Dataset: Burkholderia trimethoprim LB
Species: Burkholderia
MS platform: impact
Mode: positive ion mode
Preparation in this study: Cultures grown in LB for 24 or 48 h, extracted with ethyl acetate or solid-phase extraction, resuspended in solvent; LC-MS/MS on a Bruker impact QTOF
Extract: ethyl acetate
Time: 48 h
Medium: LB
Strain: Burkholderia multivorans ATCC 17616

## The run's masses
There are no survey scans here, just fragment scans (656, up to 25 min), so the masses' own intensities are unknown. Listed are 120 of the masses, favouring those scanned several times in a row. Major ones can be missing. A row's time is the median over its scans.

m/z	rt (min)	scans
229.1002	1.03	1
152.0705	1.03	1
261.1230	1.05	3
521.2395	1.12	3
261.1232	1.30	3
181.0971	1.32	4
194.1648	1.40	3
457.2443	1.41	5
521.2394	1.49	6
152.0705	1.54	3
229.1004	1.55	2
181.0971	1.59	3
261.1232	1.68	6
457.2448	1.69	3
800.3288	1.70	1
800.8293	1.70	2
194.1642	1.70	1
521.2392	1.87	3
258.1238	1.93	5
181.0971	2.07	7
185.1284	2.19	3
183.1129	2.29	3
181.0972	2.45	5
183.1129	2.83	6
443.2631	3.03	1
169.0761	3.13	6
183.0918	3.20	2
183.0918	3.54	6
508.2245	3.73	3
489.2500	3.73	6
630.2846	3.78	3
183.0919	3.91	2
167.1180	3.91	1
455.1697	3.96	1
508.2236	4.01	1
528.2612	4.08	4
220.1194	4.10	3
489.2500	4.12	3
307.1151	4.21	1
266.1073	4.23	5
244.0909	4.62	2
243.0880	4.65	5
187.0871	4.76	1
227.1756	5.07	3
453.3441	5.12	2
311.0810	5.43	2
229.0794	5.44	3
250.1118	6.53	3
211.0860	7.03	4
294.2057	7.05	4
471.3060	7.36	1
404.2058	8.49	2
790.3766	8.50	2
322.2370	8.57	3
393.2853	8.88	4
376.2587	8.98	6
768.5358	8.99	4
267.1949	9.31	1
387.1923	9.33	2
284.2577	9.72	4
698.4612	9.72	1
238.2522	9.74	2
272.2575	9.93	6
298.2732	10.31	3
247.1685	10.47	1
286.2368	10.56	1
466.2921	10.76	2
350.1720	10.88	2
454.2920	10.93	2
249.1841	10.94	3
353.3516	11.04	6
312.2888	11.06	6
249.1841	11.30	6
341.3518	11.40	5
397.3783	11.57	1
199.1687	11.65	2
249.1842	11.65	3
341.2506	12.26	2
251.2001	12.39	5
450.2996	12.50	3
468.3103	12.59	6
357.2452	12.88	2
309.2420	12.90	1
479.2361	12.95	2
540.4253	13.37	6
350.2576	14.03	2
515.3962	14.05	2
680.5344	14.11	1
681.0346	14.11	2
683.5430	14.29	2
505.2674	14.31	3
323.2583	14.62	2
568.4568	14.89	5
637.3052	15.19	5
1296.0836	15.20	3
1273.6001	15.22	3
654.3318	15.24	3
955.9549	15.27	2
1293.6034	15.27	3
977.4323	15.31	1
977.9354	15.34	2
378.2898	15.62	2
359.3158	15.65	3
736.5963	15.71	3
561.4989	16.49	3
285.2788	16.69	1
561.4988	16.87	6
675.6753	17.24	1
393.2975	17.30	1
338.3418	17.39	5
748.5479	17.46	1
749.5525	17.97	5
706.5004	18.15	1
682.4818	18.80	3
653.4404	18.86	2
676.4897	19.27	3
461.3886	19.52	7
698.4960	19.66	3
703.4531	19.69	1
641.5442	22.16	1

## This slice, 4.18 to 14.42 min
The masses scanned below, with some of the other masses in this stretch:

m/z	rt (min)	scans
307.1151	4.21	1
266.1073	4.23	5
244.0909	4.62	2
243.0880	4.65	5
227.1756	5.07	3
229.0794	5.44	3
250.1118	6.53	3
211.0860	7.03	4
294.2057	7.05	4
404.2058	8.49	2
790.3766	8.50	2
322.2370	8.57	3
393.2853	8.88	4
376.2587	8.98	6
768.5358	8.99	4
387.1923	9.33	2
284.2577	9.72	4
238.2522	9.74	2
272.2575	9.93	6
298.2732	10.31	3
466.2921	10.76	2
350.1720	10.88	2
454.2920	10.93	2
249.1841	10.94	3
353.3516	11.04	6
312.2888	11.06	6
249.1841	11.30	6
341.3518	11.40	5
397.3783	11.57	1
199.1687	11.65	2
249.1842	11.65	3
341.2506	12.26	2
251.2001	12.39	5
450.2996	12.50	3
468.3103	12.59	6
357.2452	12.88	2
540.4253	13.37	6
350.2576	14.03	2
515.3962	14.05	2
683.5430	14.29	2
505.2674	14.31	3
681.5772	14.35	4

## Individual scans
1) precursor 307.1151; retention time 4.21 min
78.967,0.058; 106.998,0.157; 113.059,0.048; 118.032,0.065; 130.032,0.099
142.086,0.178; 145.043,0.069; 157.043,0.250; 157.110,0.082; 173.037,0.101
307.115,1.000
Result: Tentative formulas, best first: C12H23N2O3S2+, score 0.17.

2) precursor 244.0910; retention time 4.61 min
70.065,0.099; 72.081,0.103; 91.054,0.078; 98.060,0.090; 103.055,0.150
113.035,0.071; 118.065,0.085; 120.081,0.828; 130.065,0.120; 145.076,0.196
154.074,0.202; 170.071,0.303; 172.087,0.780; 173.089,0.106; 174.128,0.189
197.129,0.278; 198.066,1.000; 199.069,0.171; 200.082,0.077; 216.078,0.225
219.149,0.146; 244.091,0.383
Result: [M+H]+ of C12H10N4O2; a weak lead is lumichrome, Cc1cc2nc3[nH]c(=O)[nH]c(=O)c3nc2cc1C or something close to it. The selected precursor is its M+1 isotope peak.

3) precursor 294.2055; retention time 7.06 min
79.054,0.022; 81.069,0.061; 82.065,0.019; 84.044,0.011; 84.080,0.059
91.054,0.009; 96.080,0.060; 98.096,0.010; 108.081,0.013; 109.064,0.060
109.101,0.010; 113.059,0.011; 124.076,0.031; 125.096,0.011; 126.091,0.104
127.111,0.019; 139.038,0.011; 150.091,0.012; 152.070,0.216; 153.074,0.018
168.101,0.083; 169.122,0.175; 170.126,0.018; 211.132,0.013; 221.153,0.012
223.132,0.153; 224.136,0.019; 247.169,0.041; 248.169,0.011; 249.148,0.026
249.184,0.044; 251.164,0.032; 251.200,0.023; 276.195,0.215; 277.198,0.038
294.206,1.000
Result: Composition C17H28NO3+; not identified further.
Peak assignments: m/z 79.054 C6H7+ | m/z 81.069 C6H9+ | m/z 82.065 C5H8N+ | m/z 84.044 C4H6NO+ | m/z 84.080 C5H10N+ | m/z 91.054 C7H7+ | m/z 96.080 C6H10N+ loss of C11H18O3 | m/z 98.096 C6H12N+ loss of C11H16O3 | m/z 108.081 C7H10N+ loss of C10H18O3 | m/z 109.064 C7H9O+ loss of C10H19NO2 | m/z 109.101 C8H13+ loss of C9H15NO3 | m/z 113.059 C6H9O2+ loss of C11H19NO | m/z 124.076 C7H10NO+ loss of C10H18O2 | m/z 125.096 C8H13O+ loss of C9H15NO2 | m/z 126.091 C7H12NO+ loss of C10H16O2 | m/z 127.111 C8H15O+ loss of C9H13NO2 | m/z 139.038 C7H7O3+ loss of C10H21N | m/z 150.091 C9H12NO+ loss of C8H16O2 | m/z 152.070 C8H10NO2+ loss of C9H18O | m/z 168.101 C9H14NO2+ loss of C8H14O | m/z 169.122 C10H17O2+ loss of C7H11NO | m/z 211.132 C12H19O3+ loss of C5H9N | m/z 221.153 C14H21O2+ loss of C3H7NO | m/z 223.132 C13H19O3+ loss of C4H9N | m/z 247.169 C16H23O2+ loss of CH5NO | m/z 249.148 C15H21O3+ loss of C2H7N | m/z 249.184 C16H25O2+ loss of CH3NO | m/z 251.164 C15H23O3+ loss of C2H5N | m/z 251.200 C16H27O2+ loss of HNCO | m/z 276.195 C17H26NO2+ loss of H2O | m/z 294.206 precursor

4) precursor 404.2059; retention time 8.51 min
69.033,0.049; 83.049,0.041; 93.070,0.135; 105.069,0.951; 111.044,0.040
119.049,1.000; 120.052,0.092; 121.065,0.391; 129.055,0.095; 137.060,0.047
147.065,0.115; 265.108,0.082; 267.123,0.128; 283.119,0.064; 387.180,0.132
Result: C22H30NO6+; most likely C22H26O6 as [M+NH4]+. No structure assigned.
Peak assignments: m/z 69.033 C4H5O+ | m/z 83.049 C5H7O+ | m/z 93.070 C7H9+ | m/z 105.069 C8H9+ | m/z 119.049 C8H7O+ | m/z 121.065 C8H9O+ | m/z 129.055 C6H9O3+ | m/z 137.060 C8H9O2+ | m/z 147.065 C6H11O4+ | m/z 265.108 C14H17O5+ loss of C8H13NO | m/z 267.123 C14H19O5+ loss of C8H11NO | m/z 283.119 C14H19O6+ loss of C8H11N | m/z 387.180 C22H27O6+ loss of NH3
Possible structures for C22H26O6 [M+NH4]+ (probability): Cc1ccc(C2OC3COC(c4ccc(C)cc4)OC3C(C(O)CO)O2)cc1: 0.44 | Cc1ccc(C2OCC(C(O)C(O)C3COC(c4ccc(C)cc4)O3)O2)cc1: 0.07 | Cc1ccc(C2OCC(C3OC(c4ccc(C)cc4)OC3C(O)CO)O2)cc1: 0.04 | Cc1cccc(C2OC3COC(c4cccc(C)c4)OC3C(C(O)CO)O2)c1: 0.03 | something else: 0.42

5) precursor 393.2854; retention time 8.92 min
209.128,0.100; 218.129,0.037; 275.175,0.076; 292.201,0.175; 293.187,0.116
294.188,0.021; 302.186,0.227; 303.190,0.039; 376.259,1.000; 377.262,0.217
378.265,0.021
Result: Composition C21H37N4O3+; not identified further. Likely class: Benzene and substituted derivatives.
Peak assignments: m/z 209.128 C11H17N2O2+ loss of C10H20N2O | m/z 275.175 C16H23N2O2+ loss of C5H14N2O | m/z 292.201 C16H26N3O2+ loss of C5H11NO | m/z 293.187 C16H25N2O3+ loss of C5H12N2 | m/z 376.259 C21H34N3O3+ loss of NH3

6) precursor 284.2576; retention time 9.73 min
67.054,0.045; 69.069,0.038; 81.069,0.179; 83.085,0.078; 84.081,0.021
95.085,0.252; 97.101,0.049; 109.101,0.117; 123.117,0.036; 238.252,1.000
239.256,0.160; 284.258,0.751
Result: C17H34NO2+; most likely C17H33NO2 as [M+H]+. No structure assigned.
Peak assignments: m/z 67.054 C5H7+ | m/z 81.069 C6H9+ | m/z 83.085 C6H11+ | m/z 95.085 C7H11+ loss of C10H23NO2 | m/z 97.101 C7H13+ loss of C10H21NO2 | m/z 109.101 C8H13+ loss of C9H21NO2 | m/z 238.252 C16H32N+ loss of CH2O2 | m/z 284.258 precursor
Possible structures for C17H33NO2 [M+H]+ (probability): CCCCCCCCCCCC1CCCC(C(=O)O)N1 (in silico): 0.09 | CCCCCCC=CCCCCCCCC(N)C(=O)O (in silico): 0.08 | 5-dodecylpyrrolidine-2-carboxylic acid, CCCCCCCCCCCCC1CCC(C(=O)O)N1: 0.08 | something else: 0.75

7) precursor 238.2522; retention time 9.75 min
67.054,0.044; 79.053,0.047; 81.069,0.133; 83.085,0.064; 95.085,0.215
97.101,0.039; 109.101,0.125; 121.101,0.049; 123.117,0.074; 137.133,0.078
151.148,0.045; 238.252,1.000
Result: Ion formula probably C16H32N+.
Peak assignments: m/z 67.054 C5H7+ loss of C11H25N | m/z 79.053 C6H7+ | m/z 81.069 C6H9+ loss of C10H23N | m/z 83.085 C6H11+ loss of C10H21N | m/z 95.085 C7H11+ loss of C9H21N | m/z 97.101 C7H13+ loss of C9H19N | m/z 109.101 C8H13+ loss of C8H19N | m/z 121.101 C9H13+ | m/z 123.117 C9H15+ loss of C7H17N | m/z 137.133 C10H17+ loss of C6H15N | m/z 151.148 C11H19+ loss of C5H13N | m/z 238.252 precursor

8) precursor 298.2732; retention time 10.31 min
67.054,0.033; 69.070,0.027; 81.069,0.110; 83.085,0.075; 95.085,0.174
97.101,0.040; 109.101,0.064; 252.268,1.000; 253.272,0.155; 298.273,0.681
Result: C18H36NO2+; most likely C18H35NO2 as [M+H]+. No structure assigned.
Peak assignments: m/z 81.069 C6H9+ | m/z 83.085 C6H11+ | m/z 95.085 C7H11+ | m/z 109.101 C8H13+ loss of C10H23NO2 | m/z 252.268 C17H34N+ loss of CH2O2 | m/z 298.273 precursor
Possible structures for C18H35NO2 [M+H]+ (probability): 2-aminooctadec-9-enoic acid, CCCCCCCCC=CCCCCCCC(N)C(=O)O: 0.41 | 6-dodecylpiperidine-2-carboxylic acid, CCCCCCCCCCCCC1CCCC(C(=O)O)N1: 0.06 | something else: 0.53

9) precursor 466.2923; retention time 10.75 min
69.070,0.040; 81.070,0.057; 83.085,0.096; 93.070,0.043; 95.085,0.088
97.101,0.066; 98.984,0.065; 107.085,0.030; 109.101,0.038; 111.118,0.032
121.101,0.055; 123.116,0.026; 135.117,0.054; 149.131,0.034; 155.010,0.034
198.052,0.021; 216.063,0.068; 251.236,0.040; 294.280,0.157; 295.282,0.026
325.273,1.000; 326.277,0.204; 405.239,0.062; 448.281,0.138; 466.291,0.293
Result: lysophosphatidylethanolamine; LPE 17:1; C22H44NO7P; [M+H]+.
Peak assignments: m/z 81.070 C6H9+ | m/z 83.085 C6H11+ | m/z 93.070 C7H9+ | m/z 95.085 C7H11+ | m/z 97.101 C7H13+ | m/z 98.984 H4O4P+ | m/z 121.101 C9H13+ | m/z 135.117 C10H15+ | m/z 216.063 C5H15NO6P+ | m/z 251.236 C17H31O+ | m/z 294.280 C19H36NO+ loss of C3H9O6P | m/z 325.273 C20H37O3+ loss of C2H8NO4P | m/z 405.239 C20H38O6P+ loss of C2H7NO | m/z 448.281 C22H43NO6P+ loss of H2O | m/z 466.291 precursor

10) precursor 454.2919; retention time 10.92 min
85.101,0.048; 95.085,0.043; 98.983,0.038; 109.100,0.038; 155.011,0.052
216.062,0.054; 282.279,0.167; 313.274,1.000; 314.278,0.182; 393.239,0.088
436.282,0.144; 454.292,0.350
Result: [M+H]+ of LPE 16:0, C21H44NO7P (rule-based lipid annotation).
Peak assignments: m/z 85.101 C6H13+ | m/z 95.085 C7H11+ | m/z 155.011 C3H8O5P+ | m/z 216.062 C5H15NO6P+ | m/z 282.279 C18H36NO+ loss of C3H9O6P | m/z 313.274 C19H37O3+ loss of C2H8NO4P | m/z 393.239 C19H38O6P+ loss of C2H7NO | m/z 436.282 C21H43NO6P+ loss of H2O | m/z 454.292 precursor

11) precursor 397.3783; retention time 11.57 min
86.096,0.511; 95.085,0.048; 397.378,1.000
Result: C24H49N2O2+; most likely C24H48N2O2 as [M+H]+. No structure assigned.
Peak assignments: m/z 86.096 C5H12N+ | m/z 95.085 C7H11+ | m/z 397.378 precursor

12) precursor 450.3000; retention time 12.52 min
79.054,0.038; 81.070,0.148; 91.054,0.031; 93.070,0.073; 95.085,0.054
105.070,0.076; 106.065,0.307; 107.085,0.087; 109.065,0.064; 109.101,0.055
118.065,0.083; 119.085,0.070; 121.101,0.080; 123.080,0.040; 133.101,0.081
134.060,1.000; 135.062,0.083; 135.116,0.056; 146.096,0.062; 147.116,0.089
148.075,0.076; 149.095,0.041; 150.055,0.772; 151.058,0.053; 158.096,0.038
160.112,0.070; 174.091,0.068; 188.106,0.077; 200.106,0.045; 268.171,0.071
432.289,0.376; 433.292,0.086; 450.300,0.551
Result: Ion formula probably C29H40NO3+.
Peak assignments: m/z 81.070 C6H9+ | m/z 93.070 C7H9+ | m/z 95.085 C7H11+ | m/z 105.070 C8H9+ | m/z 106.065 C7H8N+ | m/z 107.085 C8H11+ | m/z 109.065 C7H9O+ | m/z 109.101 C8H13+ | m/z 118.065 C8H8N+ | m/z 119.085 C9H11+ | m/z 121.101 C9H13+ | m/z 123.080 C8H11O+ | m/z 133.101 C10H13+ | m/z 134.060 C8H8NO+ | m/z 135.116 C10H15+ | m/z 146.096 C10H12N+ | m/z 147.116 C11H15+ | m/z 148.075 C9H10NO+ | m/z 150.055 C8H8NO2+ | m/z 160.112 C11H14N+ | m/z 174.091 C11H12NO+ | m/z 188.106 C12H14NO+ | m/z 200.106 C13H14NO+ | m/z 268.171 C18H22NO+ loss of C11H18O2 | m/z 432.289 C29H38NO2+ loss of H2O | m/z 450.300 precursor

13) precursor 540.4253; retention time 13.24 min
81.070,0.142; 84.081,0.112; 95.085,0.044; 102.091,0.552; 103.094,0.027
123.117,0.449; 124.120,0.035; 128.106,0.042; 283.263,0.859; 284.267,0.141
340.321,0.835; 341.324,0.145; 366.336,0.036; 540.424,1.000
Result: C31H58NO6+; most likely C31H57NO6 as [M+H]+. No structure assigned. Likely class: Fatty Acyls.
Peak assignments: m/z 81.070 C6H9+ | m/z 84.081 C5H10N+ | m/z 95.085 C7H11+ | m/z 102.091 C5H12NO+ | m/z 123.117 C9H15+ | m/z 128.106 C7H14NO+ | m/z 283.263 C18H35O2+ | m/z 340.321 C21H42NO2+ | m/z 366.336 C23H44NO2+ loss of C8H14O4 | m/z 540.424 precursor
Possible structures for C31H57NO6 [M+H]+ (probability): CCCCCCCCCCCCCCCC(=O)OCCN1C(C)(C)CC(OC(=O)CCC(=O)O)CC1(C)C (in silico): 0.23 | something else: 0.77

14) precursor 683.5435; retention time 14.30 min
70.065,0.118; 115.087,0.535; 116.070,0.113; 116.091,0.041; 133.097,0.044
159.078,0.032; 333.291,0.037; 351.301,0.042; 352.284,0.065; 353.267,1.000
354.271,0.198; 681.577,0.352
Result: By mass alone: 116.070 C5H10NO2+, 115.087 C5H11N2O+, 70.065 C4H8N+.

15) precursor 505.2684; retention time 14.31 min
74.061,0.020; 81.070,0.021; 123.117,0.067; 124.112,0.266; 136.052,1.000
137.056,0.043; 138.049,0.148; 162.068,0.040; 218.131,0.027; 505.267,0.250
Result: By mass alone: 124.112 C8H14N+, 123.117 C9H15+.

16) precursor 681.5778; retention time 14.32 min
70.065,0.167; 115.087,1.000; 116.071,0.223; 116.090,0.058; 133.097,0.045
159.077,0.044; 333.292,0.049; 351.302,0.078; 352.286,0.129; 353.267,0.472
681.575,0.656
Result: [M+H]+ of C40H76N2O6; a weak lead is CCCCCCCCCCCCCC(CC(=O)NC(CCCN)C(=O)O)OC(=O)CC(O)CCCCCCCC1CC1CCCCCC or something close to it. Likely class: Carboxylic acids and derivatives.
Peak assignments: m/z 70.065 C4H8N+ | m/z 115.087 C5H11N2O+ | m/z 116.071 C5H10NO2+ | m/z 133.097 C5H13N2O2+ | m/z 159.077 C6H11N2O3+ | m/z 333.292 C21H37N2O+ | m/z 352.286 C21H38NO3+ | m/z 681.575 precursor

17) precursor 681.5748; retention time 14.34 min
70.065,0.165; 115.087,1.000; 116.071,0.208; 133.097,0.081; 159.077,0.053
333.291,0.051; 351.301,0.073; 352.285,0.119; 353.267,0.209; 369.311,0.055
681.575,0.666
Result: [M+H]+ of C40H76N2O6; a weak lead is CCCCCCCCCCCCCC(CC(=O)NC(CCCN)C(=O)O)OC(=O)CC(O)CCCCCCCC1CC1CCCCCC or something close to it. Likely class: Carboxylic acids and derivatives.
Peak assignments: m/z 70.065 C4H8N+ | m/z 115.087 C5H11N2O+ | m/z 116.071 C5H10NO2+ | m/z 133.097 C5H13N2O2+ | m/z 159.077 C6H11N2O3+ | m/z 333.291 C21H37N2O+ | m/z 351.301 C21H39N2O2+ | m/z 352.285 C21H38NO3+ | m/z 369.311 C21H41N2O3+ | m/z 681.575 precursor

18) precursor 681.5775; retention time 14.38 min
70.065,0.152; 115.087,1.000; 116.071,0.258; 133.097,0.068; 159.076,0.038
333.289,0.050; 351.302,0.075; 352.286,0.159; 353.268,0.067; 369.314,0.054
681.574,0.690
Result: [M+H]+ of C40H76N2O6; a weak lead is CCCCCCCCCCCCCC(CC(=O)NC(CCCN)C(=O)O)OC(=O)CC(O)CCCCCCCC1CC1CCCCCC or something close to it. Likely class: Carboxylic acids and derivatives.
Peak assignments: m/z 70.065 C4H8N+ | m/z 115.087 C5H11N2O+ | m/z 116.071 C5H10NO2+ | m/z 133.097 C5H13N2O2+ | m/z 333.289 C21H37N2O+ | m/z 352.286 C21H38NO3+ | m/z 369.314 C26H41O+ | m/z 681.574 precursor

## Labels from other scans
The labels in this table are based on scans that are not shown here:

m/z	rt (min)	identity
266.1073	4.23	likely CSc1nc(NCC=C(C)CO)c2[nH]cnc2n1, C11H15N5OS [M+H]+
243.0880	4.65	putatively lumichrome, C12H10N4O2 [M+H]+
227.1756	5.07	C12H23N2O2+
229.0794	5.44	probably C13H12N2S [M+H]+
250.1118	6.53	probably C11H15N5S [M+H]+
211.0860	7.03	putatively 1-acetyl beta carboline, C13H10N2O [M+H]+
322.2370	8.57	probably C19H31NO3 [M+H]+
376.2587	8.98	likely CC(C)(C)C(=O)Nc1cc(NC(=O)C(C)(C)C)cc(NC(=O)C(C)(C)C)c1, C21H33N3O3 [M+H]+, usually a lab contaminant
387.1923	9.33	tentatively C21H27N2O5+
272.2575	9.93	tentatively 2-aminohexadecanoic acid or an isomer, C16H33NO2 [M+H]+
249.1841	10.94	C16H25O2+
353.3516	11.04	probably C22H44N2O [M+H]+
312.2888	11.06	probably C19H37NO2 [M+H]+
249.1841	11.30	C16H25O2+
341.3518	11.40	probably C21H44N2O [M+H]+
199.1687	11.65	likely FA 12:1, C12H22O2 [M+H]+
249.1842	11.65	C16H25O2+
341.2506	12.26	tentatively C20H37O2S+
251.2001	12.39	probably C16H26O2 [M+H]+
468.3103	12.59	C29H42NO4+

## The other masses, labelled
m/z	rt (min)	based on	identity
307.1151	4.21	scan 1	unknown
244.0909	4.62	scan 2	perhaps an isotope peak of C12H11N4O2+
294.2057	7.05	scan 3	C17H28NO3+
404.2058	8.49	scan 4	probably C22H26O6 [M+NH4]+
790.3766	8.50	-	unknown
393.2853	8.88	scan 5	C21H37N4O3+
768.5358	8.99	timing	probably [2M+NH4]+ of the molecule that gives 376.2587 (C21H33N3O3), usually a lab contaminant
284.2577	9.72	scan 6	probably C17H33NO2 [M+H]+
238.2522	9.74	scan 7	tentatively C16H32N+
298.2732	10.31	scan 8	probably C18H35NO2 [M+H]+
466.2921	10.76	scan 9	LPE 17:1, C22H44NO7P [M+H]+
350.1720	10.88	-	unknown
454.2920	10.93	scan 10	LPE 16:0, C21H44NO7P [M+H]+
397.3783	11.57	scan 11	probably C24H48N2O2 [M+H]+
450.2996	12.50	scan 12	tentatively C29H40NO3+
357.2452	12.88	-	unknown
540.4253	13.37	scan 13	probably C31H57NO6 [M+H]+
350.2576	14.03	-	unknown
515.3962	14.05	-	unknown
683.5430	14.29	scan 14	unknown
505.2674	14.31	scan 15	unknown
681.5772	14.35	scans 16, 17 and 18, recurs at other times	tentatively CCCCCCCCCCCCCC(CC(=O)NC(CCCN)C(=O)O)OC(=O)CC(O)CCCCCCCC1CC1CCCCCC or an isomer, C40H76N2O6 [M+H]+ (perhaps background, or a peak's tail)

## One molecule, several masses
- At 8.98 min, 2 masses probably come from one molecule, likely CC(C)(C)C(=O)Nc1cc(NC(=O)C(C)(C)C)cc(NC(=O)C(C)(C)C)c1 (C21H33N3O3), usually a lab contaminant: 376.2587 [M+H]+ and 768.5358 [2M+NH4]+.